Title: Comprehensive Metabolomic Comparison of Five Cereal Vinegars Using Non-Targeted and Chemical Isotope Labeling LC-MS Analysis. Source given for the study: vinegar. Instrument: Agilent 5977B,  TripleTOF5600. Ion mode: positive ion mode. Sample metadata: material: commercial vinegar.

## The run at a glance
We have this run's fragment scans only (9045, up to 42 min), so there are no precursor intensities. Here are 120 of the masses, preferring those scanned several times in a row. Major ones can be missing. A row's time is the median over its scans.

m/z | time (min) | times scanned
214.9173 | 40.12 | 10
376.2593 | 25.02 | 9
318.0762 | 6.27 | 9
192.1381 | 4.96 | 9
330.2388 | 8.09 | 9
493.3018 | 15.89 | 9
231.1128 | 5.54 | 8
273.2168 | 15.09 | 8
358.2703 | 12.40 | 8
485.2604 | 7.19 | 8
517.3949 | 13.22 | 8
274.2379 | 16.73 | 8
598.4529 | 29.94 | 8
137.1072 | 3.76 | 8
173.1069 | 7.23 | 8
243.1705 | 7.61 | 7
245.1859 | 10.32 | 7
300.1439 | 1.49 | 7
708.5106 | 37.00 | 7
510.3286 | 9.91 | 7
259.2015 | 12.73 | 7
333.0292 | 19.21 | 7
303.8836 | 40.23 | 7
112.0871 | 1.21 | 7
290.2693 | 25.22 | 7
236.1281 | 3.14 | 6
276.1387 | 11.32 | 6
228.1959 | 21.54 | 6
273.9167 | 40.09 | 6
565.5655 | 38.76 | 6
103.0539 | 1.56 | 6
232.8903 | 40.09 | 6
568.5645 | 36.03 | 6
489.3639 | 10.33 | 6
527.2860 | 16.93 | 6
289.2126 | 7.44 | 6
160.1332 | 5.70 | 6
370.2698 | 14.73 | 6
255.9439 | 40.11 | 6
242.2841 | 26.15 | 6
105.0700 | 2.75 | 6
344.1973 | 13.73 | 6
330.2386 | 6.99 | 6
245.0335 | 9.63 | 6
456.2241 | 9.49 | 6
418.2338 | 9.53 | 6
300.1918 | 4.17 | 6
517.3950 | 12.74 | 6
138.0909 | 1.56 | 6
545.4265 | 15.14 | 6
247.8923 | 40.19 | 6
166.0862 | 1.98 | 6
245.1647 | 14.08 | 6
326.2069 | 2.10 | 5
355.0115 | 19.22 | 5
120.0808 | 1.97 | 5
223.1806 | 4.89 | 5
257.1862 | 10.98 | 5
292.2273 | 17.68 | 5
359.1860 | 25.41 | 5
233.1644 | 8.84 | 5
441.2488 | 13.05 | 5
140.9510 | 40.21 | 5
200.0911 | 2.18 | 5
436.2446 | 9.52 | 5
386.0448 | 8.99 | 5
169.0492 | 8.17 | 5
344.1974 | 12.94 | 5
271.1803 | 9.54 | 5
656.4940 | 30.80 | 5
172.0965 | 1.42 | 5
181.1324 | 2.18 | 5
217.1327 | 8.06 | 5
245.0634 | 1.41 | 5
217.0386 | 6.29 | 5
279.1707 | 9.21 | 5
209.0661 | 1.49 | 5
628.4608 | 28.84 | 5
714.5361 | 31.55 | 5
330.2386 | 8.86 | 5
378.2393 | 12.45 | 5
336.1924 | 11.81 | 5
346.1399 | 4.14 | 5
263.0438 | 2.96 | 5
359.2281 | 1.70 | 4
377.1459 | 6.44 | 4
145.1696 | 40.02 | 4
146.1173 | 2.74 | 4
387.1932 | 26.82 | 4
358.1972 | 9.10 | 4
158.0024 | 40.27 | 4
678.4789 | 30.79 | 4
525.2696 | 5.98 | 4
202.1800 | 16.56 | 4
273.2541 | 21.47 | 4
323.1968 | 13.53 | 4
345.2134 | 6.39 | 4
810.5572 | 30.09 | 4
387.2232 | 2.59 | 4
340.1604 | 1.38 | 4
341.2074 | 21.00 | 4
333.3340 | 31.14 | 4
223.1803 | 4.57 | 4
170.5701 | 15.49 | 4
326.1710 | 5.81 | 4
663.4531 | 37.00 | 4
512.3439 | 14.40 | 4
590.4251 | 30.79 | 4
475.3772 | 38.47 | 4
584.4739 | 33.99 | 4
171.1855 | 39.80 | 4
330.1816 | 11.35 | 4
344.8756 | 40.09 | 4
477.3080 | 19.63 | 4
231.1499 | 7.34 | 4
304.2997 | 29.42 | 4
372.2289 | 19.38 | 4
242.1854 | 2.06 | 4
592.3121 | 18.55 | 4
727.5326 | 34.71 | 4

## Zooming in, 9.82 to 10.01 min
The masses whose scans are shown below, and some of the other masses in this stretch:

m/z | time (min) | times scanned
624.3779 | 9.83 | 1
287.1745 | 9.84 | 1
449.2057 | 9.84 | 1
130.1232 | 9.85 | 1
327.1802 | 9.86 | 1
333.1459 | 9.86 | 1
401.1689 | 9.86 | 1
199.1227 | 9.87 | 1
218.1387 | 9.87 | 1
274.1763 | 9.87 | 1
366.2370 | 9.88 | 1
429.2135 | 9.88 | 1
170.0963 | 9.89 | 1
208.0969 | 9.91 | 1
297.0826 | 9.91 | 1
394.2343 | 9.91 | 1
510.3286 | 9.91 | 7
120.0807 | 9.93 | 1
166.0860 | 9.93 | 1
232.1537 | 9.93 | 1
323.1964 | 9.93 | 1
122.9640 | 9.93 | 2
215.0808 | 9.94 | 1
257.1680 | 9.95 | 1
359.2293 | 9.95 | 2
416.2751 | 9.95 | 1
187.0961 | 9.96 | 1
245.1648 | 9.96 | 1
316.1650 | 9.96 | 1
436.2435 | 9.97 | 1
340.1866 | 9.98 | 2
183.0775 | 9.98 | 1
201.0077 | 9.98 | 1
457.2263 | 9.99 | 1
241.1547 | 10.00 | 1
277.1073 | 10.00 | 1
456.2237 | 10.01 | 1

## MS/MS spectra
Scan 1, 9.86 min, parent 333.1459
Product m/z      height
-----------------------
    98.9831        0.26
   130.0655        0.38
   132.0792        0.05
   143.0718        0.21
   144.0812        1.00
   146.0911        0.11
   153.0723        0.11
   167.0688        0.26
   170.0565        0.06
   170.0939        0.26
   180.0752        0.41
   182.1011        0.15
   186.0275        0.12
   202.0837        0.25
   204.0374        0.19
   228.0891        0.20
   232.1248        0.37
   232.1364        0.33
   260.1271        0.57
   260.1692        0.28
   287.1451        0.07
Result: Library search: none. No confident formula. Mass differences fit C8H13NO5 to 130.0655. Low-mass fragments fit 144.0812 C10H10N+, 130.0655 C9H8N+. Commonly read as 130.0655 (indole methylene), though other structures fit.

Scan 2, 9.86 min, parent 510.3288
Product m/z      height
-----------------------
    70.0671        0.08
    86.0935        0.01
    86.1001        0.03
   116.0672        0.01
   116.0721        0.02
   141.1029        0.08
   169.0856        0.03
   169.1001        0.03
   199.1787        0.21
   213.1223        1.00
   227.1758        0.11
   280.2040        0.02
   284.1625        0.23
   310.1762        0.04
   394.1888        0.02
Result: Likely formula C25H43N5O6 ([M+H]+, ion C25H44N5O6+). (p = 0.98). Class: Polypeptides.
Peaks: 141.1029: C7H13N2O+; 227.1758: C12H23N2O2+

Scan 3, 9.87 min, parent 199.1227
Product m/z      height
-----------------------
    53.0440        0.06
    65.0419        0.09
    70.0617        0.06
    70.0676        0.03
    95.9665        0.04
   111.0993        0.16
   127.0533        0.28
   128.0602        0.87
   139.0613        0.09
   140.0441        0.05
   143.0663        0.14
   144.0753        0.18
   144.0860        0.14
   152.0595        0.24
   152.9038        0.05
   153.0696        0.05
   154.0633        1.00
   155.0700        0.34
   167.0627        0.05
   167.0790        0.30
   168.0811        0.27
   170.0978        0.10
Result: Likely formula C13H14N2 ([M+H]+, ion C13H15N2+). Some main peaks are unassigned, so the spectrum may be mixed.

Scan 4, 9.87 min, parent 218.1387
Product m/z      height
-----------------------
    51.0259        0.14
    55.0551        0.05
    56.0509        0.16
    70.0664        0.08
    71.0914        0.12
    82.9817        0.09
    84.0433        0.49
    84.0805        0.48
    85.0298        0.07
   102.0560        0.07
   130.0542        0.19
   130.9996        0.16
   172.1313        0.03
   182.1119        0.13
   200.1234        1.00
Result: The ion is C10H20NO4+. Some main peaks are unassigned, so the spectrum may be mixed.

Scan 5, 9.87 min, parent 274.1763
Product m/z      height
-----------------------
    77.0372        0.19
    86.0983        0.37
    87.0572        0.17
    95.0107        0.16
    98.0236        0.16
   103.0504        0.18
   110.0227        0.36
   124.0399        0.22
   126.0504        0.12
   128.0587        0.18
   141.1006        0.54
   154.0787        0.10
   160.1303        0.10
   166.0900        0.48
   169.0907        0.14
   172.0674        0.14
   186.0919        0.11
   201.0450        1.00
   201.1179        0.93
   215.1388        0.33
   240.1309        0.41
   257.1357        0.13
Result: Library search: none. No confident formula. Low-mass fragments fit 98.0236 C4H4NO2+.

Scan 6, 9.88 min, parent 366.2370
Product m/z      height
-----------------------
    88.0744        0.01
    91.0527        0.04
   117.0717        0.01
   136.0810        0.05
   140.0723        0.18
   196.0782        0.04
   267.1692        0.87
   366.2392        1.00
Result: Likely formula C17H33N3O4 ([M+Na]+, ion C17H33N3NaO4+). (p = 0.90)

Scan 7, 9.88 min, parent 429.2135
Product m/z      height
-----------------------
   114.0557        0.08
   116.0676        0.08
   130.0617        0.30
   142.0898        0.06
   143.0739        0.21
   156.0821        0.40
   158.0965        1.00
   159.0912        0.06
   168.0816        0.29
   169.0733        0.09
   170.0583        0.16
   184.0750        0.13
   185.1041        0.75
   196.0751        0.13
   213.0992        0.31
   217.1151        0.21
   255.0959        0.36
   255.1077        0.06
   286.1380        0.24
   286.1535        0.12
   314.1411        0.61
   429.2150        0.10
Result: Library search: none. No confident formula. Low-mass fragments fit 158.0965 C11H12N+, 156.0821 C11H10N+, 114.0557 C5H8NO2+.

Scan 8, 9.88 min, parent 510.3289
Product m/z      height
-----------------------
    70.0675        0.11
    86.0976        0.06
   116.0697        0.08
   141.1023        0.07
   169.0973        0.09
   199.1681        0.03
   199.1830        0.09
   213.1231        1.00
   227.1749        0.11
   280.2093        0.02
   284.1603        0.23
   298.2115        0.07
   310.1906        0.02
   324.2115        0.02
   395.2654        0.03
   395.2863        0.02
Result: Likely formula C25H43N5O6 ([M+H]+, ion C25H44N5O6+). (p = 0.99). Class: Polypeptides.
Peaks: 86.0976: C5H12N+; 141.1023: C7H13N2O+; 169.0973: C8H13N2O2+; 213.1231: C10H17N2O3+; 227.1749: C12H23N2O2+; 284.1603: C13H22N3O4+; 298.2115: C15H28N3O3+

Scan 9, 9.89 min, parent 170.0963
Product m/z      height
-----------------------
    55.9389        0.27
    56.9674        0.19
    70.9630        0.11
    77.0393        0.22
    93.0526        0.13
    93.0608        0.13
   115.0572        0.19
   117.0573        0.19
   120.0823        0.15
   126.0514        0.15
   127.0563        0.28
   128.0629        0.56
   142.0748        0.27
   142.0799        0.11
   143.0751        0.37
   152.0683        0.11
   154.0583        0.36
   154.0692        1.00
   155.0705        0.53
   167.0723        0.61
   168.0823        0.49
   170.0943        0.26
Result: The ion is C12H12N+. Some main peaks are unassigned, so the spectrum may be mixed.

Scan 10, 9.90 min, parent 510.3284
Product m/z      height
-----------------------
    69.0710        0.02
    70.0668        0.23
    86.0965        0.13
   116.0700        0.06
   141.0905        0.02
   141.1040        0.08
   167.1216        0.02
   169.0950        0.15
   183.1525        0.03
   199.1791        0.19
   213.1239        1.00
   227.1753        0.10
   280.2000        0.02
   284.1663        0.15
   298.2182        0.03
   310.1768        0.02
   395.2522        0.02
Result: Likely formula C25H43N5O6 ([M+H]+, ion C25H44N5O6+). (p = 0.99). Class: Polypeptides.
Peaks: 86.0965: C5H12N+; 116.0700: C5H10NO2+; 169.0950: C6H11N5O+•; 213.1239: C10H17N2O3+; 227.1753: C12H23N2O2+

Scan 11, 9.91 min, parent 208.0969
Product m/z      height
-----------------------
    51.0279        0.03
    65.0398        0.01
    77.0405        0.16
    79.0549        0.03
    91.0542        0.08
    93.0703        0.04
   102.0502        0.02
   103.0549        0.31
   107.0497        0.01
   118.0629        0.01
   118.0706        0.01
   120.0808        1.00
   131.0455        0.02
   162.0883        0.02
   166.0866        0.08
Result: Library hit: N-acetylphenylalanine; C11H13NO3; [M+H]+; CC(=O)NC(Cc1ccccc1)C(=O)O. Class: Carboxylic acids and derivatives.
Peaks: 79.0549: C6H7+; 91.0542: C7H7+ benzyl/tropylium; 93.0703: C7H9+; 103.0549: C8H7+; 107.0497: C7H7O+; 120.0808: C8H10N+ phenylalanine immonium; 166.0866: C9H12NO2+ (C2H2O lost)

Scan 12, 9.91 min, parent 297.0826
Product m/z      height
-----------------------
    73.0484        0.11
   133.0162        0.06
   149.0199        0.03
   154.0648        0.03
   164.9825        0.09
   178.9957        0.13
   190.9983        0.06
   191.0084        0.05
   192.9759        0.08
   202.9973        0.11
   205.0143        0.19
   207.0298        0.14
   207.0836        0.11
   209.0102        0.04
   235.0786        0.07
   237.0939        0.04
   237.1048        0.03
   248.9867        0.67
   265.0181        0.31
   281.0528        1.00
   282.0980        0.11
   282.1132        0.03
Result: Reads as siloxane background ion. (p = 0.95)

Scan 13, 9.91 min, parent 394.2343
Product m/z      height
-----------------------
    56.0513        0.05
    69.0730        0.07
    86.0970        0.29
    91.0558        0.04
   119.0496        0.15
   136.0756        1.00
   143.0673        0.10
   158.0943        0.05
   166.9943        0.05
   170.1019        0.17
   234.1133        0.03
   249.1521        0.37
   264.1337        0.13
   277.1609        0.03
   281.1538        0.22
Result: Likely formula C20H31N3O5 ([M+H]+, ion C20H32N3O5+). (p = 0.95).
Peaks: 86.0970: C5H12N+; 119.0496: C8H7O+; 136.0756: C8H10NO+; 249.1521: C18H19N+•; 264.1337: C13H18N3O3+; 281.1538: C19H21O2+

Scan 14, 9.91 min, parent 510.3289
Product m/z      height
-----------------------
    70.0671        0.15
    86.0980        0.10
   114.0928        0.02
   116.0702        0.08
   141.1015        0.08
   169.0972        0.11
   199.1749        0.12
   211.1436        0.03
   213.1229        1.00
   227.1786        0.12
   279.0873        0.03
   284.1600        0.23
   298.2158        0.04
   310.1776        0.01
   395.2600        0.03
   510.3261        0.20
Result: Likely formula C25H43N5O6 ([M+H]+, ion C25H44N5O6+). (p = 1.00). Class: Polypeptides.
Peaks: 116.0702: C5H10NO2+; 169.0972: C8H13N2O2+; 213.1229: C10H17N2O3+; 227.1786: C17H23+; 284.1600: C13H22N3O4+; 510.3261: precursor

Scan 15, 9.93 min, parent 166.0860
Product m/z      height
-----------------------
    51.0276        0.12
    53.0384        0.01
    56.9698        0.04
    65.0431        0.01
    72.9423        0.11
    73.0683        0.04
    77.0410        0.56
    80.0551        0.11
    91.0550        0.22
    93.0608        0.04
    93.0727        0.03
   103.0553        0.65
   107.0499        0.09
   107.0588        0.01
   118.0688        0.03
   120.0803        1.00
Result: Best ion formula, uncertain: C9H12NO2+. May be an in-source fragment. (p = 0.74).
Peaks: 91.0550: C7H7+ (C2H5NO2 lost); 103.0553: C8H7+ (CH5NO2 lost); 107.0499: C7H7O+ (C2H5NO lost); 120.0803: C8H10N+ (CH2O2 lost)

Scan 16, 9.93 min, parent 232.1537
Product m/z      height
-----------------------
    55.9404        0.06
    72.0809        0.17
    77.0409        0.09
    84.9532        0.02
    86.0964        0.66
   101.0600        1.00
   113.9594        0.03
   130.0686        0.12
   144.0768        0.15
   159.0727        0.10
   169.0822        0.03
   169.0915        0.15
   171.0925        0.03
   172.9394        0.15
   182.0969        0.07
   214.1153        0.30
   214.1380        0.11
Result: Best ion formula, uncertain: C11H22NO4+. (p = 0.81). Class: Carboxylic acids and derivatives.
Peaks: 72.0809: C4H10N+; 86.0964: C5H12N+; 101.0600: C5H9O2+

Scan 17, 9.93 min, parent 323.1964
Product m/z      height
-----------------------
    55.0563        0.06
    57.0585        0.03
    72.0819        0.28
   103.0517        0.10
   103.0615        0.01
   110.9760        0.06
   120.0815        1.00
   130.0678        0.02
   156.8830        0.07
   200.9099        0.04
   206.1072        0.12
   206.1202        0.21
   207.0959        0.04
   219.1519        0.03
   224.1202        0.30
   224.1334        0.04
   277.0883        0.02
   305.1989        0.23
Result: Likely formula C17H26N2O4 ([M+H]+, ion C17H27N2O4+). (p = 0.88).
Peaks: 72.0819: C4H10N+; 120.0815: C8H10N+; 224.1202: C16H16O+•

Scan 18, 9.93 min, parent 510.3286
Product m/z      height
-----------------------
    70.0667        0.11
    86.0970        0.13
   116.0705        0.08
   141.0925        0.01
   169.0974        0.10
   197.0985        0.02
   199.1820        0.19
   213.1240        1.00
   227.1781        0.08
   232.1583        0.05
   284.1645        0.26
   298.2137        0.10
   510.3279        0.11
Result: Likely formula C25H43N5O6 ([M+H]+, ion C25H44N5O6+). (p = 0.99). Class: Polypeptides.
Peaks: 86.0970: C5H12N+; 116.0705: C5H10NO2+; 169.0974: C8H13N2O2+; 199.1820: C11H23N2O+; 213.1240: C10H17N2O3+; 298.2137: C15H28N3O3+; 510.3279: precursor

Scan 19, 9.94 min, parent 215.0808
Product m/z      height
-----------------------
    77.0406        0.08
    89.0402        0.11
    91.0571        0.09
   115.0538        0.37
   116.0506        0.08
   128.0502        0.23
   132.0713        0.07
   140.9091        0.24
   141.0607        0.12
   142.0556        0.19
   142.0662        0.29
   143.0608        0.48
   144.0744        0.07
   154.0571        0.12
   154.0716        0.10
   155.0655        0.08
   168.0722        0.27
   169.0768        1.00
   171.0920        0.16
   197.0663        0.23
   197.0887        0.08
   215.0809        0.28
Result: Likely formula C12H10N2O2 ([M+H]+, ion C12H11N2O2+). (p = 0.95).
Peaks: 115.0538: C9H7+; 116.0506: C8H6N+ (C4H5NO2 lost); 128.0502: C9H6N+ (C3H5NO2 lost); 142.0662: C10H8N+ (C2H3NO2 lost); 143.0608: C9H7N2+ (C3H4O2 lost); 169.0768: C11H9N2+ (CH2O2 lost); 171.0920: C11H11N2+ (CO2 lost); 215.0809: precursor

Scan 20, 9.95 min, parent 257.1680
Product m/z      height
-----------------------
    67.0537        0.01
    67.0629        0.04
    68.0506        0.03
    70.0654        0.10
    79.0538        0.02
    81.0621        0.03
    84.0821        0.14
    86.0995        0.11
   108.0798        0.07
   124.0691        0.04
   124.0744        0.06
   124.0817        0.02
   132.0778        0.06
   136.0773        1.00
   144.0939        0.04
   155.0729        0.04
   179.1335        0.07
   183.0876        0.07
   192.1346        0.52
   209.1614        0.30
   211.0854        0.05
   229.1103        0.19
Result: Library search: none. No confident formula. Low-mass fragments fit 84.0821 C5H10N+, 70.0654 C4H8N+.

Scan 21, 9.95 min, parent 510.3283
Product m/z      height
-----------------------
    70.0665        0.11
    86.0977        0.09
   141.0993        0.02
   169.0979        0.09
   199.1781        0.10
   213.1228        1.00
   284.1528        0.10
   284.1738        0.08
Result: Likely formula C25H43N5O6 ([M+H]+, ion C25H44N5O6+). (p = 0.96). Class: Polypeptides.
Peaks: 86.0977: C5H12N+; 169.0979: C8H13N2O2+; 213.1228: C10H17N2O3+

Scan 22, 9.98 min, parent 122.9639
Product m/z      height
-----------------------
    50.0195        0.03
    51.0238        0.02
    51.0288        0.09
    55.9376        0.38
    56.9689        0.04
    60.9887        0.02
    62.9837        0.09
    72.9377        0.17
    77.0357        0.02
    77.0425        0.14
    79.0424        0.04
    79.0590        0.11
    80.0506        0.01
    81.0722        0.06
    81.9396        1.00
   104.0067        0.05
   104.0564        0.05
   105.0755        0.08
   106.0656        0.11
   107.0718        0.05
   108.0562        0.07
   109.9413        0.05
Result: Reads as inorganic or metal-containing ion. (p = 0.80)

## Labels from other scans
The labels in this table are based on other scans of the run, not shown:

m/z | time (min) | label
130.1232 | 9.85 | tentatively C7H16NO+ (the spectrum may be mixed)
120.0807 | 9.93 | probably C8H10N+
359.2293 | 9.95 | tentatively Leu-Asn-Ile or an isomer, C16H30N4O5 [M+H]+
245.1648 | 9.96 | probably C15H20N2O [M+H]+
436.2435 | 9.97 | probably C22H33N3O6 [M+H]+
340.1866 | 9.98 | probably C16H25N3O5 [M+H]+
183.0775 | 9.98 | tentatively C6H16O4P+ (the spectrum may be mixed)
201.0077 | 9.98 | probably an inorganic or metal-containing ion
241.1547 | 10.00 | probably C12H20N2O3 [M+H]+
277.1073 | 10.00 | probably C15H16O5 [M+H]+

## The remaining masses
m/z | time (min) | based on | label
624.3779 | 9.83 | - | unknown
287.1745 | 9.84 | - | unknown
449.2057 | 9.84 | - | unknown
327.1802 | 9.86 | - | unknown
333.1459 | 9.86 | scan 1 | unknown
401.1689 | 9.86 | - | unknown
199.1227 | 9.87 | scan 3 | probably C13H14N2 [M+H]+ (the spectrum may be mixed)
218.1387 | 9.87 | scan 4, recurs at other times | probably C10H20NO4+ (the spectrum may be mixed) (perhaps background, or a peak's tail)
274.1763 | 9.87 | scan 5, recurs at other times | unknown (perhaps background, or a peak's tail)
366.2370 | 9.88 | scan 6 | probably C17H33N3O4 [M+Na]+
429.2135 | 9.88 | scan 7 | unknown
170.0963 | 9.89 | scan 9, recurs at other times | probably C12H12N+ (the spectrum may be mixed) (perhaps background, or a peak's tail)
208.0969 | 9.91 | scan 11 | putatively N-acetylphenylalanine, C11H13NO3 [M+H]+
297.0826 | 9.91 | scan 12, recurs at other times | probably a siloxane background ion (perhaps background, or a peak's tail)
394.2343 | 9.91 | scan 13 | probably C20H31N3O5 [M+H]+
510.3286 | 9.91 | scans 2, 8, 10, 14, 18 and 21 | probably C25H43N5O6 [M+H]+
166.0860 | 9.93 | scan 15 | tentatively C9H12NO2+
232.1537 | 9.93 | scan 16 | tentatively C11H22NO4+
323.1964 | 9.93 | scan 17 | probably C17H26N2O4 [M+H]+
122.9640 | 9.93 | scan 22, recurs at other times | probably an inorganic or metal-containing ion (perhaps background, or a peak's tail)
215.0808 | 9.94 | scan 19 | probably C12H10N2O2 [M+H]+
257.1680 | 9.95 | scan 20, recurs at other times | unknown (perhaps background, or a peak's tail)
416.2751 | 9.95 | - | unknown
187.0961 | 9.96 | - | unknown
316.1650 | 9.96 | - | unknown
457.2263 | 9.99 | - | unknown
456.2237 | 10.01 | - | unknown